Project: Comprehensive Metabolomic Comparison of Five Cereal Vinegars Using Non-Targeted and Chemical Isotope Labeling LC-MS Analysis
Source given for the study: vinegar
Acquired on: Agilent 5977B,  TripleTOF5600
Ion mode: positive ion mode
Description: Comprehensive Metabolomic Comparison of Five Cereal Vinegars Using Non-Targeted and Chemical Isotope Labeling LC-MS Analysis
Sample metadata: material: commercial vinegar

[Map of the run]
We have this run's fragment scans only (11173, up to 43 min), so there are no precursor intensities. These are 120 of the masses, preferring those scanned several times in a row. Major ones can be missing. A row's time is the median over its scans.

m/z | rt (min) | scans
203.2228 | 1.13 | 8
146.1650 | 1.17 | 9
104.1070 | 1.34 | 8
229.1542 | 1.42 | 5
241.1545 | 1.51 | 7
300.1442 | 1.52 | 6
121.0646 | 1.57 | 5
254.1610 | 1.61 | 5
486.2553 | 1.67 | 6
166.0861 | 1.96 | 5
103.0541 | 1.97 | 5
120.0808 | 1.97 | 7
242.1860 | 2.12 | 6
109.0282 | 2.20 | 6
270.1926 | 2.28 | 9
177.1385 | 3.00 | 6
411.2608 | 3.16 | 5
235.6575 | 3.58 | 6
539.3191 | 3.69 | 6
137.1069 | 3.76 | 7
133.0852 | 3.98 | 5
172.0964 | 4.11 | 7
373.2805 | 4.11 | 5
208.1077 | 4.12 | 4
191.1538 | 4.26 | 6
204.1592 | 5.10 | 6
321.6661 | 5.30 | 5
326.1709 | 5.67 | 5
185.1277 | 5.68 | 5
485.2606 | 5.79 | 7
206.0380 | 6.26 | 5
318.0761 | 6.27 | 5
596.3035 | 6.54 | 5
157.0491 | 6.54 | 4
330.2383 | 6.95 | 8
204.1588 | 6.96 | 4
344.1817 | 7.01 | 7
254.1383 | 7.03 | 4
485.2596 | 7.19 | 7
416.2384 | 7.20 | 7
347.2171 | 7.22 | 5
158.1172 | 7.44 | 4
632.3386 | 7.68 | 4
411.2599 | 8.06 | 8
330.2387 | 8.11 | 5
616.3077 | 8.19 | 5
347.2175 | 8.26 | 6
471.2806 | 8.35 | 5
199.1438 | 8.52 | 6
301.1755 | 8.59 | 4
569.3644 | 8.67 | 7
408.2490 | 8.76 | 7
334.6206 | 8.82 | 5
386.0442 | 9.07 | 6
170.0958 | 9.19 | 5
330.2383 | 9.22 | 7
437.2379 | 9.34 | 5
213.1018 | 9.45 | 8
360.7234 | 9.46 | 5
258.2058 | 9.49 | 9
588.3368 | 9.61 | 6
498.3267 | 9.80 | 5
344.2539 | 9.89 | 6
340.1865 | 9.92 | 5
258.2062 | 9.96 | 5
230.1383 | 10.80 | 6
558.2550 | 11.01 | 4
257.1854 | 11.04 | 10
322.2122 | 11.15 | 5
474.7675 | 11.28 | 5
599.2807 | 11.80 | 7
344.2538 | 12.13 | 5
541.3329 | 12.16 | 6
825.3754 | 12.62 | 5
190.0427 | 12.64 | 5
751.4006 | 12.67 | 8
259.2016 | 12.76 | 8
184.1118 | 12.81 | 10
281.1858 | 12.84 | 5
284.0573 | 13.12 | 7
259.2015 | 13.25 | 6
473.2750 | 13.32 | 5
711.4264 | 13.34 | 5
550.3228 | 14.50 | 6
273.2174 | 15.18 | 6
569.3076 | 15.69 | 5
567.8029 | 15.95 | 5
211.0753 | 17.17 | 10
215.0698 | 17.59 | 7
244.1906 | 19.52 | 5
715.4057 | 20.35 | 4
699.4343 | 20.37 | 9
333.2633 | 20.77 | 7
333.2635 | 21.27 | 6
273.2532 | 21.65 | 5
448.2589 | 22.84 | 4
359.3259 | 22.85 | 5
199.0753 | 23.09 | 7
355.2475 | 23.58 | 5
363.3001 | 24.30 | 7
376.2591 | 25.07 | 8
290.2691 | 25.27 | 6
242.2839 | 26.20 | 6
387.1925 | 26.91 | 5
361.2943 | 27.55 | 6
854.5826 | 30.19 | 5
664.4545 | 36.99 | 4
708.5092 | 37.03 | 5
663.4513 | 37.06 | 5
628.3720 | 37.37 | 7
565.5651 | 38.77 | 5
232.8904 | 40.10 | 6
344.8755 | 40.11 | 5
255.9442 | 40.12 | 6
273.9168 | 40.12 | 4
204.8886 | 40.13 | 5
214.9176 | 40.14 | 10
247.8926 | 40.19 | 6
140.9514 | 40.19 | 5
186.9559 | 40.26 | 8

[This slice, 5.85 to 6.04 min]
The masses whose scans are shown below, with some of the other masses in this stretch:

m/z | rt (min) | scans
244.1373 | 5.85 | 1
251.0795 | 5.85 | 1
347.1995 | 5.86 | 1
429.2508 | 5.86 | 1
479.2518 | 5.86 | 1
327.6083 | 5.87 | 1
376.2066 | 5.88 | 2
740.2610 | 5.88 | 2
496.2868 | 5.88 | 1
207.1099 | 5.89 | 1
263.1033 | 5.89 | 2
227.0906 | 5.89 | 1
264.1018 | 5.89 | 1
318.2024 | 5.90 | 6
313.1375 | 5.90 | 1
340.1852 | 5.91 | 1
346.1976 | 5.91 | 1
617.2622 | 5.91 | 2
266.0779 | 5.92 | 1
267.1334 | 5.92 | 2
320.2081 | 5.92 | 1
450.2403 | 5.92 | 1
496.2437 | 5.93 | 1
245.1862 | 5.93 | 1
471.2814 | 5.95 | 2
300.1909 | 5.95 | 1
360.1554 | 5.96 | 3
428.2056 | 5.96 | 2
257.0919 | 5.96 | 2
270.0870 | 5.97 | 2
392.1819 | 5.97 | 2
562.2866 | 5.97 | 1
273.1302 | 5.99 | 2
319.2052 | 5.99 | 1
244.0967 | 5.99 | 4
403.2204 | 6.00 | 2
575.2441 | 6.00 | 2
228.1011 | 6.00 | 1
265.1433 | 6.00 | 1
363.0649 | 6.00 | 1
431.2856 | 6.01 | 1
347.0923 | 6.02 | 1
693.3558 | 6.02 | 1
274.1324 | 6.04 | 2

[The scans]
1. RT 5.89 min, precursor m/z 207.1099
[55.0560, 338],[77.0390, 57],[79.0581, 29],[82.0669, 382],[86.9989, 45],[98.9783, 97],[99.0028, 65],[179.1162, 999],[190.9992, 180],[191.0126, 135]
Precursor loses CO to 179.1162.

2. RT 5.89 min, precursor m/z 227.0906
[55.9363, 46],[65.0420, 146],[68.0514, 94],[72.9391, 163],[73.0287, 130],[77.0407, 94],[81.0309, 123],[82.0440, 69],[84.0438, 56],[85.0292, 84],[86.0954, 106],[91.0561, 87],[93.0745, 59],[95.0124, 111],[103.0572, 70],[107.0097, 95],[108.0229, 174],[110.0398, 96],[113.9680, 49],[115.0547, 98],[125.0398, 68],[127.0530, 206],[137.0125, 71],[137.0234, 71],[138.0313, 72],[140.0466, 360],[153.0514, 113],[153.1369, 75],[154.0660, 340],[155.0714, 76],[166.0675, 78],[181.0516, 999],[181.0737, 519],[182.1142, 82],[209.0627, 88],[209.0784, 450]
Low-mass fragments fit 115.0547 C9H7+, 95.0124 C5H3O2+, 85.0292 C4H5O2+, 73.0287 C3H5O2+.

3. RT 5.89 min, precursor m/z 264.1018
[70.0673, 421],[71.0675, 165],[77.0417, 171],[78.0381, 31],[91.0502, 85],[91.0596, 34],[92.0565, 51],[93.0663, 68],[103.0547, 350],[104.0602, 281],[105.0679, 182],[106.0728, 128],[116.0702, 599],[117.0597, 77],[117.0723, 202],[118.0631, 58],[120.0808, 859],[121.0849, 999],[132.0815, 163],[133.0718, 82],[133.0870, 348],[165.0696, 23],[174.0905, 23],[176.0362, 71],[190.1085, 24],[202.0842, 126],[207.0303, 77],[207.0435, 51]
Low-mass fragments fit 132.0815 C9H10N+, 116.0702 C5H10NO2+, 103.0547 C8H7+.

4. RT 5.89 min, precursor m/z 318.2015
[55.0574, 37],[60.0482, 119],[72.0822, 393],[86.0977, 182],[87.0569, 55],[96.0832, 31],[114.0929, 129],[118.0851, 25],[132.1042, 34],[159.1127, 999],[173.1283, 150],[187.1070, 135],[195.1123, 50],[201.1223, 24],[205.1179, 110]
C14H28N3O5+; most likely C14H27N3O5 as [M+H]+. No structure assigned. Class: Carboxylic acids and derivatives. A better scan would help confirm this.
Fragment ions: 205.1179 C8H17N2O4+; 187.1070 C8H15N2O3+; 173.1283 C8H17N2O2+; 159.1127 C7H15N2O2+; 86.0977 C5H12N+
Chance of each structure for C14H27N3O5 [M+H]+: Ser-Val-Leu, CC(C)CC(NC(=O)C(NC(=O)C(N)CO)C(C)C)C(=O)O 0.14; Ser-Val-Ile, CCC(C)C(NC(=O)C(NC(=O)C(N)CO)C(C)C)C(=O)O 0.10; other 0.76

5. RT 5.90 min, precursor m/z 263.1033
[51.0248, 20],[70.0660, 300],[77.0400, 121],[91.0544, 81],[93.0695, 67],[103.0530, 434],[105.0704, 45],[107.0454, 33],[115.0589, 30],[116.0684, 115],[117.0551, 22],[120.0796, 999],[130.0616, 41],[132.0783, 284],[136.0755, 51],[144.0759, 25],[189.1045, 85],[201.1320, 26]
Low-mass fragments fit 93.0695 C7H9+, 91.0544 C7H7+, 70.0660 C4H8N+. Commonly read as 70.0660 (proline immonium), though other structures fit.

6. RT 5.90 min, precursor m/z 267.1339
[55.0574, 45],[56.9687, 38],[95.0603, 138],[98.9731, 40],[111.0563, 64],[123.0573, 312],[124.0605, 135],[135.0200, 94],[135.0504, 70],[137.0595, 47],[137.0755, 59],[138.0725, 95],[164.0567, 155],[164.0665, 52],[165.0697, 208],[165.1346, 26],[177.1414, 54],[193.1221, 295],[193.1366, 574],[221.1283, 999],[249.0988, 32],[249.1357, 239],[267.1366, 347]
Precursor loses CH2O2 to 221.1283. Low-mass fragments fit 111.0563 C5H7N2O+, 95.0603 C5H7N2+.

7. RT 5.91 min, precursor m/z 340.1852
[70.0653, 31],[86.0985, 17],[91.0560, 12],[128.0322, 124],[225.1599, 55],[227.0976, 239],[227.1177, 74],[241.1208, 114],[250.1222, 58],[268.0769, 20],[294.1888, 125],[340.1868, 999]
The ion is C14H27N3NaO5+. This ion alone may not settle the call.

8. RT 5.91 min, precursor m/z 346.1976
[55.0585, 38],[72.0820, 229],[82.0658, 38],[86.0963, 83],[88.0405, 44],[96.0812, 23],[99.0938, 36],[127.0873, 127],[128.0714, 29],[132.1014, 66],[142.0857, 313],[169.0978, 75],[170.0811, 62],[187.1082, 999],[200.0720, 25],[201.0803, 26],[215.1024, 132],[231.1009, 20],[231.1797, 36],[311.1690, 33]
[M+H]+ of C15H27N3O6; a weak lead is Asp-Val-Leu, CC(C)CC(NC(=O)C(NC(=O)C(N)CC(=O)O)C(C)C)C(=O)O or something close to it. Class: Polypeptides.
Fragment ions: 215.1024 C9H15N2O4+; 187.1082 C8H15N2O3+; 170.0811 C8H12NO3+; 169.0978 C8H13N2O2+; 142.0857 C7H12NO2+; 132.1014 C6H14NO2+; 127.0873 C6H11N2O+; 88.0405 C3H6NO2+; 86.0963 C5H12N+; 72.0820 C4H10N+
Chance of each structure for C15H27N3O6 [M+H]+: Asp-Val-Leu, CC(C)CC(NC(=O)C(NC(=O)C(N)CC(=O)O)C(C)C)C(=O)O 0.17; Asp-Val-Ile, CCC(C)C(NC(=O)C(NC(=O)C(N)CC(=O)O)C(C)C)C(=O)O 0.08; other 0.75

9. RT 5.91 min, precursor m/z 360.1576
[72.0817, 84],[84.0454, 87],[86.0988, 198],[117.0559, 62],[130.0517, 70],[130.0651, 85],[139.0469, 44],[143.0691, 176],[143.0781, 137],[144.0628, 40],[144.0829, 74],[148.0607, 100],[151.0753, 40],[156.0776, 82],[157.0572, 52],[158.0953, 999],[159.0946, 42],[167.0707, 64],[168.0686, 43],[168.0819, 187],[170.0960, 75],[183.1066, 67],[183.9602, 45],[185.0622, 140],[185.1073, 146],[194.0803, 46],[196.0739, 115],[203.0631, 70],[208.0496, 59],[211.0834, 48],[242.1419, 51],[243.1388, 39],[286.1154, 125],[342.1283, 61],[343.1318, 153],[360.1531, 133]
The ion is C18H22N3O5+. A better scan would help confirm this.

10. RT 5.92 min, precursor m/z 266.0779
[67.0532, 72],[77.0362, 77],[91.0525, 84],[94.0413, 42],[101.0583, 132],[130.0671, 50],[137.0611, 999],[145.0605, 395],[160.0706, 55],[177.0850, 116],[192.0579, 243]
The ion is C14H13NNaO3+. This ion alone may not settle the call.

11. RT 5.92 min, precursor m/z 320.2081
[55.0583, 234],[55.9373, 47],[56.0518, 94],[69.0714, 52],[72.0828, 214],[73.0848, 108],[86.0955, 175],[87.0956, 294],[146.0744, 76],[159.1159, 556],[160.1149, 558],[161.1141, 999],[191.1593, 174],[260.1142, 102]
Best ion formula, uncertain: C14H28N3O5+. What was isolated is the M+2 isotope of that ion.

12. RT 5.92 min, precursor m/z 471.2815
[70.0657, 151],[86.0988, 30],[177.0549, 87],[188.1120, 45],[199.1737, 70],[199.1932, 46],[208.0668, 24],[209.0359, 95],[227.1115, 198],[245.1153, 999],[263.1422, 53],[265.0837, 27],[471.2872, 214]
C22H39N4O7+; most likely C22H38N4O7 as [M+H]+. No structure assigned. A better scan would help confirm this.
Fragment ions: 471.2872 C22H39N4O7+ (precursor); 263.1422 C19H19O+; 245.1153 C10H17N2O5+; 177.0549 C10H9O3+; 70.0657 C4H8N+

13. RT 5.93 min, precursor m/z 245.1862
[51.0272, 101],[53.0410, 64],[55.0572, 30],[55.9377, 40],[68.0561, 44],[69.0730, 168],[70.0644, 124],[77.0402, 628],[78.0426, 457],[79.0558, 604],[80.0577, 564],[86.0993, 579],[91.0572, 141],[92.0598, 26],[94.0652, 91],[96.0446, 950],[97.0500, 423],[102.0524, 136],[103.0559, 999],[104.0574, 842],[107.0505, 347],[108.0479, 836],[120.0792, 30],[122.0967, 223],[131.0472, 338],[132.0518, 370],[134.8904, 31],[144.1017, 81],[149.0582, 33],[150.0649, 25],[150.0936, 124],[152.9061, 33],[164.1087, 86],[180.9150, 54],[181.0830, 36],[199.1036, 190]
Low-mass fragments fit 70.0644 C4H8N+.

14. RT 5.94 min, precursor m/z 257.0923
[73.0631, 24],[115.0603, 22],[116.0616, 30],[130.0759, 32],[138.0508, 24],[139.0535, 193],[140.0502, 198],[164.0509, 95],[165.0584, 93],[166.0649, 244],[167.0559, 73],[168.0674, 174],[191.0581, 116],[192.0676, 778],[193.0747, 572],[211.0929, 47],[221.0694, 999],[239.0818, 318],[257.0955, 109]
C14H13N2O3+; most likely C14H12N2O3 as [M+H]+. No structure assigned.
Fragment ions: 257.0955 C14H13N2O3+ (precursor); 239.0818 C14H11N2O2+ loss of H2O; 193.0747 C10H11NO3+•; 192.0676 C13H8N2+•; 191.0581 C10H9NO3+•; 168.0674 C11H8N2+•; 166.0649 C12H8N+ loss of C2H5NO3; 140.0502 C10H6N+; 139.0535 C11H7+
Chance of each structure for C14H12N2O3 [M+H]+: dichotomine A, CC(O)c1nc(C(=O)O)cc2c1[nH]c1ccccc12 0.13; O=C(O)c1cccc2c1Nc1cccc(CO)c1N2 (in silico) 0.08; other 0.79

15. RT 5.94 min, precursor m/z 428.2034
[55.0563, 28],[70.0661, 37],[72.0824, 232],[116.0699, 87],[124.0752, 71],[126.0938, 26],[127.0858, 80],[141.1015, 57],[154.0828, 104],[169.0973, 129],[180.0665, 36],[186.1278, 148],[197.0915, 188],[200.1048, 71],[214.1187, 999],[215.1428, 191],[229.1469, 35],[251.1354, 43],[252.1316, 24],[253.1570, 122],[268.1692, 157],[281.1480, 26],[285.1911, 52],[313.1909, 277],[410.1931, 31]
Low-mass fragments fit 116.0699 C5H10NO2+.

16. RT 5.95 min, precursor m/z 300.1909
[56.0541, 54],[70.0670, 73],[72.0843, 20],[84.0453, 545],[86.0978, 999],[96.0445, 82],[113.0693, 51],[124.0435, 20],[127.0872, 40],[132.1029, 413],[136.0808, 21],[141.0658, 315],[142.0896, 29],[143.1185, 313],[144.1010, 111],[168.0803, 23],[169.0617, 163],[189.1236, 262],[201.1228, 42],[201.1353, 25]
The ion is C14H26N3O4+. This ion alone may not settle the call.
Fragment ions: 201.1228 C9H17N2O3+ loss of C5H9NO; 189.1236 C8H17N2O3+; 169.0617 C7H9N2O3+; 144.1010 C7H14NO2+; 143.1185 C7H15N2O+; 141.0658 C6H9N2O2+; 132.1029 C6H14NO2+; 127.0872 C6H11N2O+; 96.0445 C5H6NO+; 84.0453 C4H6NO+

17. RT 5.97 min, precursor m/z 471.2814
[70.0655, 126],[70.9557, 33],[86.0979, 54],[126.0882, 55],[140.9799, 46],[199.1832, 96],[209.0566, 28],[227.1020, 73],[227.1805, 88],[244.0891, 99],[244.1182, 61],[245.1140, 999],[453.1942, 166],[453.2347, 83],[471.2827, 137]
C22H39N4O7+; most likely C22H38N4O7 as [M+H]+. No structure assigned. Class: Polypeptides.
Fragment ions: 471.2827 C22H39N4O7+ (precursor); 245.1140 C10H17N2O5+; 244.1182 C11H18NO5+; 227.1805 C17H23+; 227.1020 C10H15N2O4+; 70.0655 C4H8N+

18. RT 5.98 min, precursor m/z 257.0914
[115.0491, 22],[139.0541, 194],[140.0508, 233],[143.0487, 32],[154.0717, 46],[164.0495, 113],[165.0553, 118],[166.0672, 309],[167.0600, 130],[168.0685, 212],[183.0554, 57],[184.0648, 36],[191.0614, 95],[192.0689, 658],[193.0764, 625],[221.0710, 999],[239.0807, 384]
C14H13N2O3+; most likely C14H12N2O3 as [M+H]+. No structure assigned.
Fragment ions: 239.0807 C14H11N2O2+ loss of H2O; 221.0710 C14H9N2O+ loss of 2 H2O; 193.0764 C13H9N2+ loss of CH2O2 + H2O; 192.0689 C13H8N2+•; 191.0614 C13H7N2+; 183.0554 C11H7N2O+ loss of C3H6O2; 168.0685 C11H8N2+•; 167.0600 C11H7N2+ loss of C3H6O3; 165.0553 C9H9O3+ loss of C5H4N2; 140.0508 C10H6N+; 139.0541 C11H7+
Chance of each structure for C14H12N2O3 [M+H]+: dichotomine A, CC(O)c1nc(C(=O)O)cc2c1[nH]c1ccccc12 0.13; O=C(O)c1cccc2c1Nc1cccc(CO)c1N2 (in silico) 0.08; other 0.79

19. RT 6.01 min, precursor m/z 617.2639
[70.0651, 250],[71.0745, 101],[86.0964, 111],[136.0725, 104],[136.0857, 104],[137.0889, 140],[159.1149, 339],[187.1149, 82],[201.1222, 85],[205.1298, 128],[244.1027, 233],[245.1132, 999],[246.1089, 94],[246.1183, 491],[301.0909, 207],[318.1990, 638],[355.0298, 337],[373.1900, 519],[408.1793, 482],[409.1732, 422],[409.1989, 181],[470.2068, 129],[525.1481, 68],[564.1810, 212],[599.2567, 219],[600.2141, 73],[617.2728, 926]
Precursor loses H2O to 599.2567. Low-mass fragments fit 86.0964 C5H12N+, 70.0651 C4H8N+. Commonly read as 70.0651 (proline immonium), though other structures fit.

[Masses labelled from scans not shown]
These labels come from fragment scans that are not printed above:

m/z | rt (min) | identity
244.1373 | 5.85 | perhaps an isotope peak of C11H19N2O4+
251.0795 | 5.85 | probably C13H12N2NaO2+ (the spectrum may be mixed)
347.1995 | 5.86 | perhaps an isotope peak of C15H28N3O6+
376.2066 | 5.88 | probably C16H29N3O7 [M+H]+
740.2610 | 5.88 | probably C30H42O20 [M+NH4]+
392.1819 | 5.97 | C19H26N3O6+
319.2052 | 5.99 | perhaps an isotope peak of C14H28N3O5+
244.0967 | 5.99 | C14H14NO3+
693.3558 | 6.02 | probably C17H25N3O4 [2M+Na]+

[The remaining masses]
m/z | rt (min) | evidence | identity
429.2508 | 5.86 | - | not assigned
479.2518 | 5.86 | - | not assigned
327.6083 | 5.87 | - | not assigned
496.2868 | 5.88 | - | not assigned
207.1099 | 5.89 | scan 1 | not assigned
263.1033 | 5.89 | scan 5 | not assigned
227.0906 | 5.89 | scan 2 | not assigned
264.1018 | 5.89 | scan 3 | not assigned
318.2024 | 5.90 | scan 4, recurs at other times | probably C14H27N3O5 [M+H]+ (perhaps background, or a peak's tail)
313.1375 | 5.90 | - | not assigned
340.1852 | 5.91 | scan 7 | probably C14H27N3NaO5+
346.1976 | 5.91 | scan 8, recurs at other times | tentatively Asp-Val-Leu or an isomer, C15H27N3O6 [M+H]+ (perhaps background, or a peak's tail)
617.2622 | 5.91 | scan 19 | not assigned
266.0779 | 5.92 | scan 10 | probably C14H13NNaO3+
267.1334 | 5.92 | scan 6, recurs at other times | not assigned (perhaps background, or a peak's tail)
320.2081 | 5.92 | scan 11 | perhaps an isotope peak of C14H28N3O5+
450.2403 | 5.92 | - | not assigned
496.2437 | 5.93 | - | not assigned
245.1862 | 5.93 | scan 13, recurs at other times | not assigned (perhaps background, or a peak's tail)
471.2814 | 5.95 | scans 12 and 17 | probably C22H38N4O7 [M+H]+
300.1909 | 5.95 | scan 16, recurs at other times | probably C14H26N3O4+ (perhaps background, or a peak's tail)
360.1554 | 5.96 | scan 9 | probably C18H22N3O5+
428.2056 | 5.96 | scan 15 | not assigned
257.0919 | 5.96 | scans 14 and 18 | probably C14H12N2O3 [M+H]+
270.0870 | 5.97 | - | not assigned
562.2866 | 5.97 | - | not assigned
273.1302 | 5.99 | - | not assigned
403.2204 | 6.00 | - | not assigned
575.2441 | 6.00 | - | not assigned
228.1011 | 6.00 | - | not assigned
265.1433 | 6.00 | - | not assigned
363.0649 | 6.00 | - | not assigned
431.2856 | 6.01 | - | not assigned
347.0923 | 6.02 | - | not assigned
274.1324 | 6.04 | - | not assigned